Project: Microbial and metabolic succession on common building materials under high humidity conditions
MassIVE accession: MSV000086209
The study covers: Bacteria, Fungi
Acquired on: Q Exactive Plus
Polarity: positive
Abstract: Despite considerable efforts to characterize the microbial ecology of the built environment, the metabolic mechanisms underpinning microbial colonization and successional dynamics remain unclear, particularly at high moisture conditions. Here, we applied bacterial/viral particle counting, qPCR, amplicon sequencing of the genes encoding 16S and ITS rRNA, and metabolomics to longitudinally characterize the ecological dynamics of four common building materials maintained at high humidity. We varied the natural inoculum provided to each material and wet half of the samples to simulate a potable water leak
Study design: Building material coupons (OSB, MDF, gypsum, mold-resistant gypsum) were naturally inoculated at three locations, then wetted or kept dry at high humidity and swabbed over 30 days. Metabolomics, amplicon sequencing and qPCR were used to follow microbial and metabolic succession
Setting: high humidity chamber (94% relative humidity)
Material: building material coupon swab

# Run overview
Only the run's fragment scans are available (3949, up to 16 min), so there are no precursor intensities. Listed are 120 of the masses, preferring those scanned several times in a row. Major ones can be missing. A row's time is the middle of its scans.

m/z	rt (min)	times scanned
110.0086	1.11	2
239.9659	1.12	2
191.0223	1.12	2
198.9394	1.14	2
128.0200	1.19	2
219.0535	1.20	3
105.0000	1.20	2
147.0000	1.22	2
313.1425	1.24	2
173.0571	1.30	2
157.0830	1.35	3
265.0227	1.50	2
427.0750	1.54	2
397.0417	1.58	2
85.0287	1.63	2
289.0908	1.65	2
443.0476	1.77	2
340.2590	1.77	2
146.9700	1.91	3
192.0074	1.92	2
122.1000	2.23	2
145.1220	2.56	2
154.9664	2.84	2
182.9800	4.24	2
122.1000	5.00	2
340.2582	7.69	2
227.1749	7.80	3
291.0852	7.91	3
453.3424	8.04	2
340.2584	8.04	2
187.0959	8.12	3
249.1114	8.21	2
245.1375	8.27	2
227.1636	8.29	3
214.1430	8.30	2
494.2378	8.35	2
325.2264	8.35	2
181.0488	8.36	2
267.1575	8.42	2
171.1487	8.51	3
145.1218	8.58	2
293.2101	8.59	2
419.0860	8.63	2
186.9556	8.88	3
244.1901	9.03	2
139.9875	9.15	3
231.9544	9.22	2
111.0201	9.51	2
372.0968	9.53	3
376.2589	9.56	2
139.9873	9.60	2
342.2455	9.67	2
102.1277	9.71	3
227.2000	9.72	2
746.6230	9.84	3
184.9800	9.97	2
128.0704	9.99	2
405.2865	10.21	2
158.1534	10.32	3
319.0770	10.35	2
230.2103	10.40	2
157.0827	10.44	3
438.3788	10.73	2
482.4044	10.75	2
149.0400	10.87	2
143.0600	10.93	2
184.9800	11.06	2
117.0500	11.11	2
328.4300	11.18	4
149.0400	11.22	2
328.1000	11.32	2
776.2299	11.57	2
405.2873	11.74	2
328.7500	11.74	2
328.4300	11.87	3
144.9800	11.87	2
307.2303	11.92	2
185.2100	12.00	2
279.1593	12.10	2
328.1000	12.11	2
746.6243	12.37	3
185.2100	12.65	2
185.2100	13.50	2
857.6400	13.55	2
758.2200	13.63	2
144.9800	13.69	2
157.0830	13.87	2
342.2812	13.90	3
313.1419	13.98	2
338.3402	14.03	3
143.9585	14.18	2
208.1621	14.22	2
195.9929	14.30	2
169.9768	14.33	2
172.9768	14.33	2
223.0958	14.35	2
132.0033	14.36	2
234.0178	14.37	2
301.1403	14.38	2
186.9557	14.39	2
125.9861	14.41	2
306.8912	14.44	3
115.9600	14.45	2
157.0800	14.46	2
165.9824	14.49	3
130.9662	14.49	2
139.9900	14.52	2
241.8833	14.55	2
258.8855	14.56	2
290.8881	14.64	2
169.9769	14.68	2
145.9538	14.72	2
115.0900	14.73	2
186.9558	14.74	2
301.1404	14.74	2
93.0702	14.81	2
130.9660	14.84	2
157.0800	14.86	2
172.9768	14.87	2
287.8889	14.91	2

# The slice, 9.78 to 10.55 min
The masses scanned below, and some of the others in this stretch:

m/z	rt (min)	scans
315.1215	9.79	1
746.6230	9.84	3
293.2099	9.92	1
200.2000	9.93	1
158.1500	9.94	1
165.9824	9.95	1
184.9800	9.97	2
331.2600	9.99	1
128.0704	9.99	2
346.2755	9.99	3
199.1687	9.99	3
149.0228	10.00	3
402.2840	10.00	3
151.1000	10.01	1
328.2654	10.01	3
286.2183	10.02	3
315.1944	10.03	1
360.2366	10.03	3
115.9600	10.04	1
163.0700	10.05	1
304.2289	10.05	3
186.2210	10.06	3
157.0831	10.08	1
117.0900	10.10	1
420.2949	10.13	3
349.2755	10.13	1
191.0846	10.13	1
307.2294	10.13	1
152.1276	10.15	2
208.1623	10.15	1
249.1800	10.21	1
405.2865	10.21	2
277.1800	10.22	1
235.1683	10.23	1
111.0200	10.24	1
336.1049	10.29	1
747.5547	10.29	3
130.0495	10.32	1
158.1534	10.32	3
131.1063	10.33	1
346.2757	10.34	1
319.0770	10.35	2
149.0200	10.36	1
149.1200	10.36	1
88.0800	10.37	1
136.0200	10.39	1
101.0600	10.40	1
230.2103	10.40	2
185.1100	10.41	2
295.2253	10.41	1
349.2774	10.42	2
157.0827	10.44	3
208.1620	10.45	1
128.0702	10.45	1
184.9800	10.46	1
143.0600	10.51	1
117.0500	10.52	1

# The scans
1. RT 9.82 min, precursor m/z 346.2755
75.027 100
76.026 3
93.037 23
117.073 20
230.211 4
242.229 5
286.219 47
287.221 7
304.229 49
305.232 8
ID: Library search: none. Formula candidates: C19H40NO2S+ 0.11. Precursor loses C3H6 to 304.229.

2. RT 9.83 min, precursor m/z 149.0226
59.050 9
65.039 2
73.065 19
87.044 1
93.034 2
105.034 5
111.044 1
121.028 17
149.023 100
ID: Ion formula C8H5O3+; adduct and structure open.

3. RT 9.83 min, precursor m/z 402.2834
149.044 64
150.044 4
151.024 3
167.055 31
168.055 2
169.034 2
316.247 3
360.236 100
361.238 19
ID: Likely siloxane background ion.

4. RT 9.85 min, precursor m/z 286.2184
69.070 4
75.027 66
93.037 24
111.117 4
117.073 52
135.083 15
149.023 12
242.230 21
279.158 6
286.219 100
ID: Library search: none. Formula candidates: C16H32NOS+ 0.66. If right, neutral C16H31NOS, [M+H]+. Assuming C16H32NOS+: assigned ions: 135.083 C6H15OS+, 117.073 C6H13S+, 111.117 C8H15+, 93.037 C3H9OS+, 75.027 C3H7S+, 69.070 C5H9+.

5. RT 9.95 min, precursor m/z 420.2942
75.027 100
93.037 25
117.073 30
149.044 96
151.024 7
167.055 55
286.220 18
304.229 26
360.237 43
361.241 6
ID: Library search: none. Formula candidates: C22H46NO2S2+ 0.60. If right, neutral C22H45NO2S2, [M+H]+. Assuming C22H46NO2S2+: assigned product ions: 360.237 C19H38NOS2+, 304.229 C16H34NO2S+, 286.220 C16H32NOS+, 167.055 C6H15OS2+, 151.024 C5H11OS2+, 149.044 C6H13S2+, 117.073 C6H13S+, 93.037 C3H9OS+, 75.027 C3H7S+.

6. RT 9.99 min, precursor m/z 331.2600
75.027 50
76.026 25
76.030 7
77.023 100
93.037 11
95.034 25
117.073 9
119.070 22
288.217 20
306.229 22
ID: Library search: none. Formula: undetermined. Fragments with one fitting formula: 119.070 C5H11O3+, 77.023 C2H5O3+.

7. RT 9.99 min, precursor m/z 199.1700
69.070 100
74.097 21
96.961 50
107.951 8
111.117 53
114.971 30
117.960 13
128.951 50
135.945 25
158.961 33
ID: Ion C12H23O2+, likely [M+H]+ of C12H22O2; structure open. Some main peaks are unassigned, so the spectrum may be mixed.

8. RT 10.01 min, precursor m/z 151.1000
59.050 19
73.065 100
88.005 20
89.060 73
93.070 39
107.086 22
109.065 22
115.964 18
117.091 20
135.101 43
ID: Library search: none. Formula: undetermined. Fragments with one fitting formula: 107.086 C8H11+, 93.070 C7H9+.

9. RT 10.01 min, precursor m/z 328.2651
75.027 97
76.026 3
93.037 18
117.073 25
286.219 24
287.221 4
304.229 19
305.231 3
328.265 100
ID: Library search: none. Formula candidates: C19H38NOS+ 0.28. Precursor loses C3H6 to 286.219.

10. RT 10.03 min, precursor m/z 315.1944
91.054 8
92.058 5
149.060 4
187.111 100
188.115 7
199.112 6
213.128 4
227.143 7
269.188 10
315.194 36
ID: C20H26O3, seen as [M+H]+. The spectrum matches 1,4a-dimethyl-9-oxo-7-propan-2-yl-3,4,10,10a-tetrahydro-2H-phenanthrene-1-carboxylic acid, CC(C)c1ccc2c(c1)C(=O)CC1C(C)(C(=O)O)CCCC21C (MSI level 2). Belongs to Prenol lipids.
Peak assignments:
  315.194 C20H27O3+ (precursor)
  269.188 C19H25O+
  227.143 C16H19O+
  213.128 C15H17O+
  199.112 C14H15O+
  187.111 C13H15O+

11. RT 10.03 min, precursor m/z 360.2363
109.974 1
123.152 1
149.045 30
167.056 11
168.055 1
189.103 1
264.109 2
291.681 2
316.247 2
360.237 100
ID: Likely siloxane background ion.

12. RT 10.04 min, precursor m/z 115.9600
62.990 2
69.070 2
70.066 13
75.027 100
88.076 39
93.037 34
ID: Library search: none. Formula: undetermined.

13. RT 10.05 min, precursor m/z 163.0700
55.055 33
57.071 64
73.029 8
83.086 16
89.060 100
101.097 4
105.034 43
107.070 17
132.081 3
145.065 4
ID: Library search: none. Formula: undetermined. Fragments with one fitting formula: 107.070 C4H11O3+, 89.060 C4H9O2+, 73.029 C3H5O2+. Commonly read as 89.060 (polyethylene glycol unit), though other structures fit.

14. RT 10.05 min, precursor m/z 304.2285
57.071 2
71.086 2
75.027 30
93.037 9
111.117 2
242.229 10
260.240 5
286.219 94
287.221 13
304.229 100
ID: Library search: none. Formula candidates: C16H34NO2S+ 0.18. Precursor loses H2O to 286.219.

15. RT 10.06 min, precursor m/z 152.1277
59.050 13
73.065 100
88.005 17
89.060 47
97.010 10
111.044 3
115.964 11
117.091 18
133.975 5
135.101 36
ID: Tentatively 2-(2-Ethoxyethoxy)ethanol, CCOCCOCCO (C6H14O3, [M+NH4]+). Likely class: Organooxygen compounds.
Possible structures for C6H14O3 [M+NH4]+ (probability):
  2-(2-Ethoxyethoxy)ethanol, CCOCCOCCO, p=0.65
  none of these, p=0.35
Peak assignments:
  135.101 C6H15O3+
  117.091 C6H13O2+
  89.060 C4H9O2+
  73.065 C4H9O+
  59.050 C3H7O+

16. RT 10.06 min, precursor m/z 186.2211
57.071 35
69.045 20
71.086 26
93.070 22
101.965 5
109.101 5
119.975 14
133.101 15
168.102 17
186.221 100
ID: Ion formula C12H28N+; adduct and structure open.

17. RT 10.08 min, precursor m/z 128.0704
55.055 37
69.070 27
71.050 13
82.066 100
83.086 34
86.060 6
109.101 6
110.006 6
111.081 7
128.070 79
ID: Ion formula C6H10NO2+; adduct and structure open. Likely class: Carboxylic acids and derivatives.
Possible structures for C6H9NO2 [M+H]+ (probability):
  2,3,4,5-tetrahydropyridine-2-carboxylic acid, O=C(O)C1CCCC=N1, p=0.14
  4-methyl-2,3-dihydro-1H-pyrrole-2-carboxylic acid, CC1=CNC(C(=O)O)C1, p=0.13
  none of these, p=0.73
Peak assignments:
  128.070 C6H10NO2+ (precursor)
  86.060 C4H8NO+
  82.066 C5H8N+
  71.050 C4H7O+
  69.070 C5H9+
  55.055 C4H7+

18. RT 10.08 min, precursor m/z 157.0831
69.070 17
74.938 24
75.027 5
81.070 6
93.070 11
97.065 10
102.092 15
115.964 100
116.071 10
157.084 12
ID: Ion formula C6H14NaO3+; adduct and structure open. This ion alone may not settle the call. Some main peaks are unassigned, so the spectrum may be mixed.

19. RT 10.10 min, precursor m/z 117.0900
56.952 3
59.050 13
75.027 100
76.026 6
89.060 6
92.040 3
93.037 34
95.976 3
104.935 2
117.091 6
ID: Ion formula C6H13O2+; adduct and structure open. This scan alone may not settle the call. Some main peaks are unassigned, so the spectrum may be mixed.

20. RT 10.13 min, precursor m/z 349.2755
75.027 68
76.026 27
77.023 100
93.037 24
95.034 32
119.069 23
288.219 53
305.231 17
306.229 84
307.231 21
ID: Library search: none. Formula: undetermined. Fragments with one fitting formula: 119.069 C5H11O3+, 77.023 C2H5O3+.

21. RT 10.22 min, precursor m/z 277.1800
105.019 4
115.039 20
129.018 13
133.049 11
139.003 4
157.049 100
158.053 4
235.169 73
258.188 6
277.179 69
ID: Ion formula C17H25O3+; adduct and structure open. This scan alone may not settle the call.

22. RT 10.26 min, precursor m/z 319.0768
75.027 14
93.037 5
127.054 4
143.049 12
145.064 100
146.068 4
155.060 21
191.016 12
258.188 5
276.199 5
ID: Ion C20H15O2S+, likely [M+H]+ of C20H14O2S; structure open.
Possible structures for C20H14O2S [M+H]+ (probability):
  2-naphthalen-2-ylsulfonylnaphthalene, O=S(=O)(c1ccc2ccccc2c1)c1ccc2ccccc2c1, p=0.18
  1-naphthalen-1-ylsulfonylnaphthalene, O=S(=O)(c1cccc2ccccc12)c1cccc2ccccc12, p=0.15
  2-naphthalen-1-ylsulfonylnaphthalene, O=S(=O)(c1ccc2ccccc2c1)c1cccc2ccccc12, p=0.10
  none of these, p=0.57
Peak assignments:
  191.016 C10H7O2S+
  145.064 C10H9O+
  143.049 C10H7O+

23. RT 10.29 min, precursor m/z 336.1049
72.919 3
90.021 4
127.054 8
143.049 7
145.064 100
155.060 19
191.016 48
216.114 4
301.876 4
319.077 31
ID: Appears at about the same time as scan 22, and together they fit one molecule, C20H14O2S, as [M+H]+ there and [M+NH4]+ here. That would make the ion C20H18NO2S+.
Possible structures for C20H14O2S [M+NH4]+ (probability):
  1-naphthalen-1-ylsulfonylnaphthalene, O=S(=O)(c1cccc2ccccc12)c1cccc2ccccc12, p=0.21
  2-naphthalen-2-ylsulfonylnaphthalene, O=S(=O)(c1ccc2ccccc2c1)c1ccc2ccccc2c1, p=0.11
  2-naphthalen-1-ylsulfonylnaphthalene, O=S(=O)(c1ccc2ccccc2c1)c1cccc2ccccc12, p=0.06
  none of these, p=0.62
Peak assignments:
  319.077 C20H15O2S+
  191.016 C10H7O2S+
  145.064 C10H9O+
  143.049 C10H7O+
  127.054 C10H7+

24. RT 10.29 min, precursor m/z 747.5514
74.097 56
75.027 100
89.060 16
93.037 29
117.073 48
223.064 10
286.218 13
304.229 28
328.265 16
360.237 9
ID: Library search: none. Formula: undetermined. Fragments with one fitting formula: 89.060 C4H9O2+, 74.097 C4H12N+. Commonly read as 89.060 (polyethylene glycol unit), though other structures fit.

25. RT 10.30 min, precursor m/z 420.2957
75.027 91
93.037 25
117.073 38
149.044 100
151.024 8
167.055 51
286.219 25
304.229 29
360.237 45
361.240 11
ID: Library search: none. Formula candidates: C22H46NO2S2+ 0.68. If right, neutral C22H45NO2S2, [M+H]+. Assuming C22H46NO2S2+: assigned ions: 360.237 C19H38NOS2+, 304.229 C16H34NO2S+, 286.219 C16H32NOS+, 167.055 C6H15OS2+, 151.024 C5H11OS2+, 149.044 C6H13S2+, 117.073 C6H13S+, 93.037 C3H9OS+, 75.027 C3H7S+.

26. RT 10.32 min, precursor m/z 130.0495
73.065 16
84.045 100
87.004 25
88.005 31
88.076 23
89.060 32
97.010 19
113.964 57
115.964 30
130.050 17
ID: Ion C5H8NO3+, likely [M+H]+ of C5H7NO3; structure open.

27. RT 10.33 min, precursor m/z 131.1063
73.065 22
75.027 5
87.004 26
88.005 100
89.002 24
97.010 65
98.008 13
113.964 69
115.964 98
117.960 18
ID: Ion C7H15O2+, likely [M+H]+ of C7H14O2; structure open. Some main peaks are unassigned, so the spectrum may be mixed.

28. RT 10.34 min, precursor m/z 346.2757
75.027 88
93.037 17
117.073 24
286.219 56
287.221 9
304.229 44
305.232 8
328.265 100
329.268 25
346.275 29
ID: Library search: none. Formula candidates: C19H40NO2S+ 0.29. Precursor loses H2O to 328.265, C3H6 to 304.229.

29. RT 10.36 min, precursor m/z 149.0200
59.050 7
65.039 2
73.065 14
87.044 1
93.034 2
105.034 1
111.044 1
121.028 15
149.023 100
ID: Ion formula C8H5O3+; adduct and structure open.

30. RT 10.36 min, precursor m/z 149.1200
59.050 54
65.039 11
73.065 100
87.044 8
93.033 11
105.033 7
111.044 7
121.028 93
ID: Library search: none. Formula: undetermined.

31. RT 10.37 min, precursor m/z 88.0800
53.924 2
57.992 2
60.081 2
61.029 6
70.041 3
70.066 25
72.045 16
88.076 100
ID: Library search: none. Formula: undetermined.

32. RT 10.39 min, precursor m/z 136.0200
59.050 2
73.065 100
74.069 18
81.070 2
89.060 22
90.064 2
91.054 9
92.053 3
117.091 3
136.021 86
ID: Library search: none. Formula: undetermined.

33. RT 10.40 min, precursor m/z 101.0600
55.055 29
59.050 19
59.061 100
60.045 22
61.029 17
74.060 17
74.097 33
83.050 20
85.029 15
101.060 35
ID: Ion formula C5H9O2+; adduct and structure open.

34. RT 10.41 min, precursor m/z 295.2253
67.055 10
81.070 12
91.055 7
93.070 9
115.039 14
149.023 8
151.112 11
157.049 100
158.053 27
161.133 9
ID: Ion formula probably C18H31O3+. This scan alone may not settle the call. Some main peaks are unassigned, so the spectrum may be mixed.

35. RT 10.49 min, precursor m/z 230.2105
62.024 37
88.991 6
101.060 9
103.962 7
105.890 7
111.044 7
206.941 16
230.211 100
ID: Ion C13H28NO2+, likely [M+H]+ of C13H27NO2; structure open. Likely class: Carboxylic acids and derivatives.
Peak assignments:
  230.211 C13H28NO2+ (precursor)
  101.060 C5H9O2+
  62.024 CH4NO2+

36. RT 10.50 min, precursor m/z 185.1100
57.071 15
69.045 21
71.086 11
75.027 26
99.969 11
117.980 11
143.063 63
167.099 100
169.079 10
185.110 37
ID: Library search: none. Formula: undetermined. Precursor loses H2O to 167.099, C3H6 to 143.063. Fragments with one fitting formula: 71.086 C5H11+, 69.045 C3H5N2+, 57.071 C4H9+.

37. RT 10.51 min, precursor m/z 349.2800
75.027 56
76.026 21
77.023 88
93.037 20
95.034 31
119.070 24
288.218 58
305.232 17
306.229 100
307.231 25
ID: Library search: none. Formula: undetermined. Fragments with one fitting formula: 119.070 C5H11O3+, 77.023 C2H5O3+.

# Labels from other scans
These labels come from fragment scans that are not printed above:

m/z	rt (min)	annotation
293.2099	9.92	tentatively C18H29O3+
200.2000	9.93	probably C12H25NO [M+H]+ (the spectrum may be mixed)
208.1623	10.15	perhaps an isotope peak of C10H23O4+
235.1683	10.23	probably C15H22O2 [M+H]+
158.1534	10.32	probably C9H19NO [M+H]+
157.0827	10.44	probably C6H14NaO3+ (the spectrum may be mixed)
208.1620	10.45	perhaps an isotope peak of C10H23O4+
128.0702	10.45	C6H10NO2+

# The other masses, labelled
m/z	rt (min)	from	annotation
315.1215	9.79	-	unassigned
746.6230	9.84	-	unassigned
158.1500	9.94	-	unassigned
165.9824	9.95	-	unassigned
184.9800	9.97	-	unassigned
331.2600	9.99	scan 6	unassigned
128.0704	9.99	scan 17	C6H10NO2+
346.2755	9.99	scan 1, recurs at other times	unassigned (perhaps background, or a peak's tail)
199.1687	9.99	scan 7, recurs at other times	probably C12H22O2 [M+H]+ (the spectrum may be mixed) (perhaps background, or a peak's tail)
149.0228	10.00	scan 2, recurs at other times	probably C8H5O3+ (perhaps background, or a peak's tail)
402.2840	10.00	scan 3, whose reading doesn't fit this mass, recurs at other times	unassigned (perhaps background, or a peak's tail)
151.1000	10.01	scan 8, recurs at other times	unassigned (perhaps background, or a peak's tail)
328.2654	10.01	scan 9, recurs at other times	unassigned (perhaps background, or a peak's tail)
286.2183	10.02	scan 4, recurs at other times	unassigned (perhaps background, or a peak's tail)
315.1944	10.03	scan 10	putatively 1,4a-dimethyl-9-oxo-7-propan-2-yl-3,4,10,10a-tetrahydro-2H-phenanthrene-1-carboxylic acid, C20H26O3 [M+H]+
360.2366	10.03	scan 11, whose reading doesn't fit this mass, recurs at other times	unassigned (perhaps background, or a peak's tail)
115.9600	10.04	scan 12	unassigned
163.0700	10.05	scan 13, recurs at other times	unassigned (perhaps background, or a peak's tail)
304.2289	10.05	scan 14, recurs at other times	unassigned (perhaps background, or a peak's tail)
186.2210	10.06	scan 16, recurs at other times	probably C12H28N+ (perhaps background, or a peak's tail)
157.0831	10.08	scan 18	probably C6H14NaO3+ (the spectrum may be mixed)
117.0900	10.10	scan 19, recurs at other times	probably C6H13O2+ (the spectrum may be mixed) (perhaps background, or a peak's tail)
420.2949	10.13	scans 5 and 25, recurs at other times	unassigned (perhaps background, or a peak's tail)
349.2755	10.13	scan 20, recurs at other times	unassigned (perhaps background, or a peak's tail)
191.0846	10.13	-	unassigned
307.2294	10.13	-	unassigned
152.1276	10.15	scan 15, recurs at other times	tentatively 2-(2-Ethoxyethoxy)ethanol, C6H14O3 [M+NH4]+, usually a lab contaminant (perhaps background, or a peak's tail)
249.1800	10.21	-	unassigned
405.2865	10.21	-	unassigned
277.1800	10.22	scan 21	probably C17H25O3+
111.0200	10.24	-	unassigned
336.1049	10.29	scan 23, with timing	probably [M+NH4]+ of the molecule that gives 319.0770 (C20H14O2S)
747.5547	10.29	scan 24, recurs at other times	unassigned (perhaps background, or a peak's tail)
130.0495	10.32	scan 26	probably C5H7NO3 [M+H]+
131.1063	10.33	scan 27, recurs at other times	probably C7H14O2 [M+H]+ (the spectrum may be mixed) (perhaps background, or a peak's tail)
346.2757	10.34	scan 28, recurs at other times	unassigned (perhaps background, or a peak's tail)
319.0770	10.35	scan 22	probably C20H14O2S [M+H]+
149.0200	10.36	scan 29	probably C8H5O3+
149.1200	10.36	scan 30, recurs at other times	unassigned (perhaps background, or a peak's tail)
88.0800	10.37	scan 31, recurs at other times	unassigned (perhaps background, or a peak's tail)
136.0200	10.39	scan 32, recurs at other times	unassigned (perhaps background, or a peak's tail)
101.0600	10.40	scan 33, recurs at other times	probably C5H9O2+ (perhaps background, or a peak's tail)
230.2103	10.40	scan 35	probably C13H27NO2 [M+H]+
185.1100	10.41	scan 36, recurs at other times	unassigned (perhaps background, or a peak's tail)
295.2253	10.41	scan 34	tentatively C18H31O3+ (the spectrum may be mixed)
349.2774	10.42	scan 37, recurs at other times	unassigned (perhaps background, or a peak's tail)
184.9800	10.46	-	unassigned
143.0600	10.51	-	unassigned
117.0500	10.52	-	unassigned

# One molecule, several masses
- At 10.35 min, 2 masses probably come from one molecule, C20H14O2S: 319.0770 [M+H]+ and 336.1049 [M+NH4]+.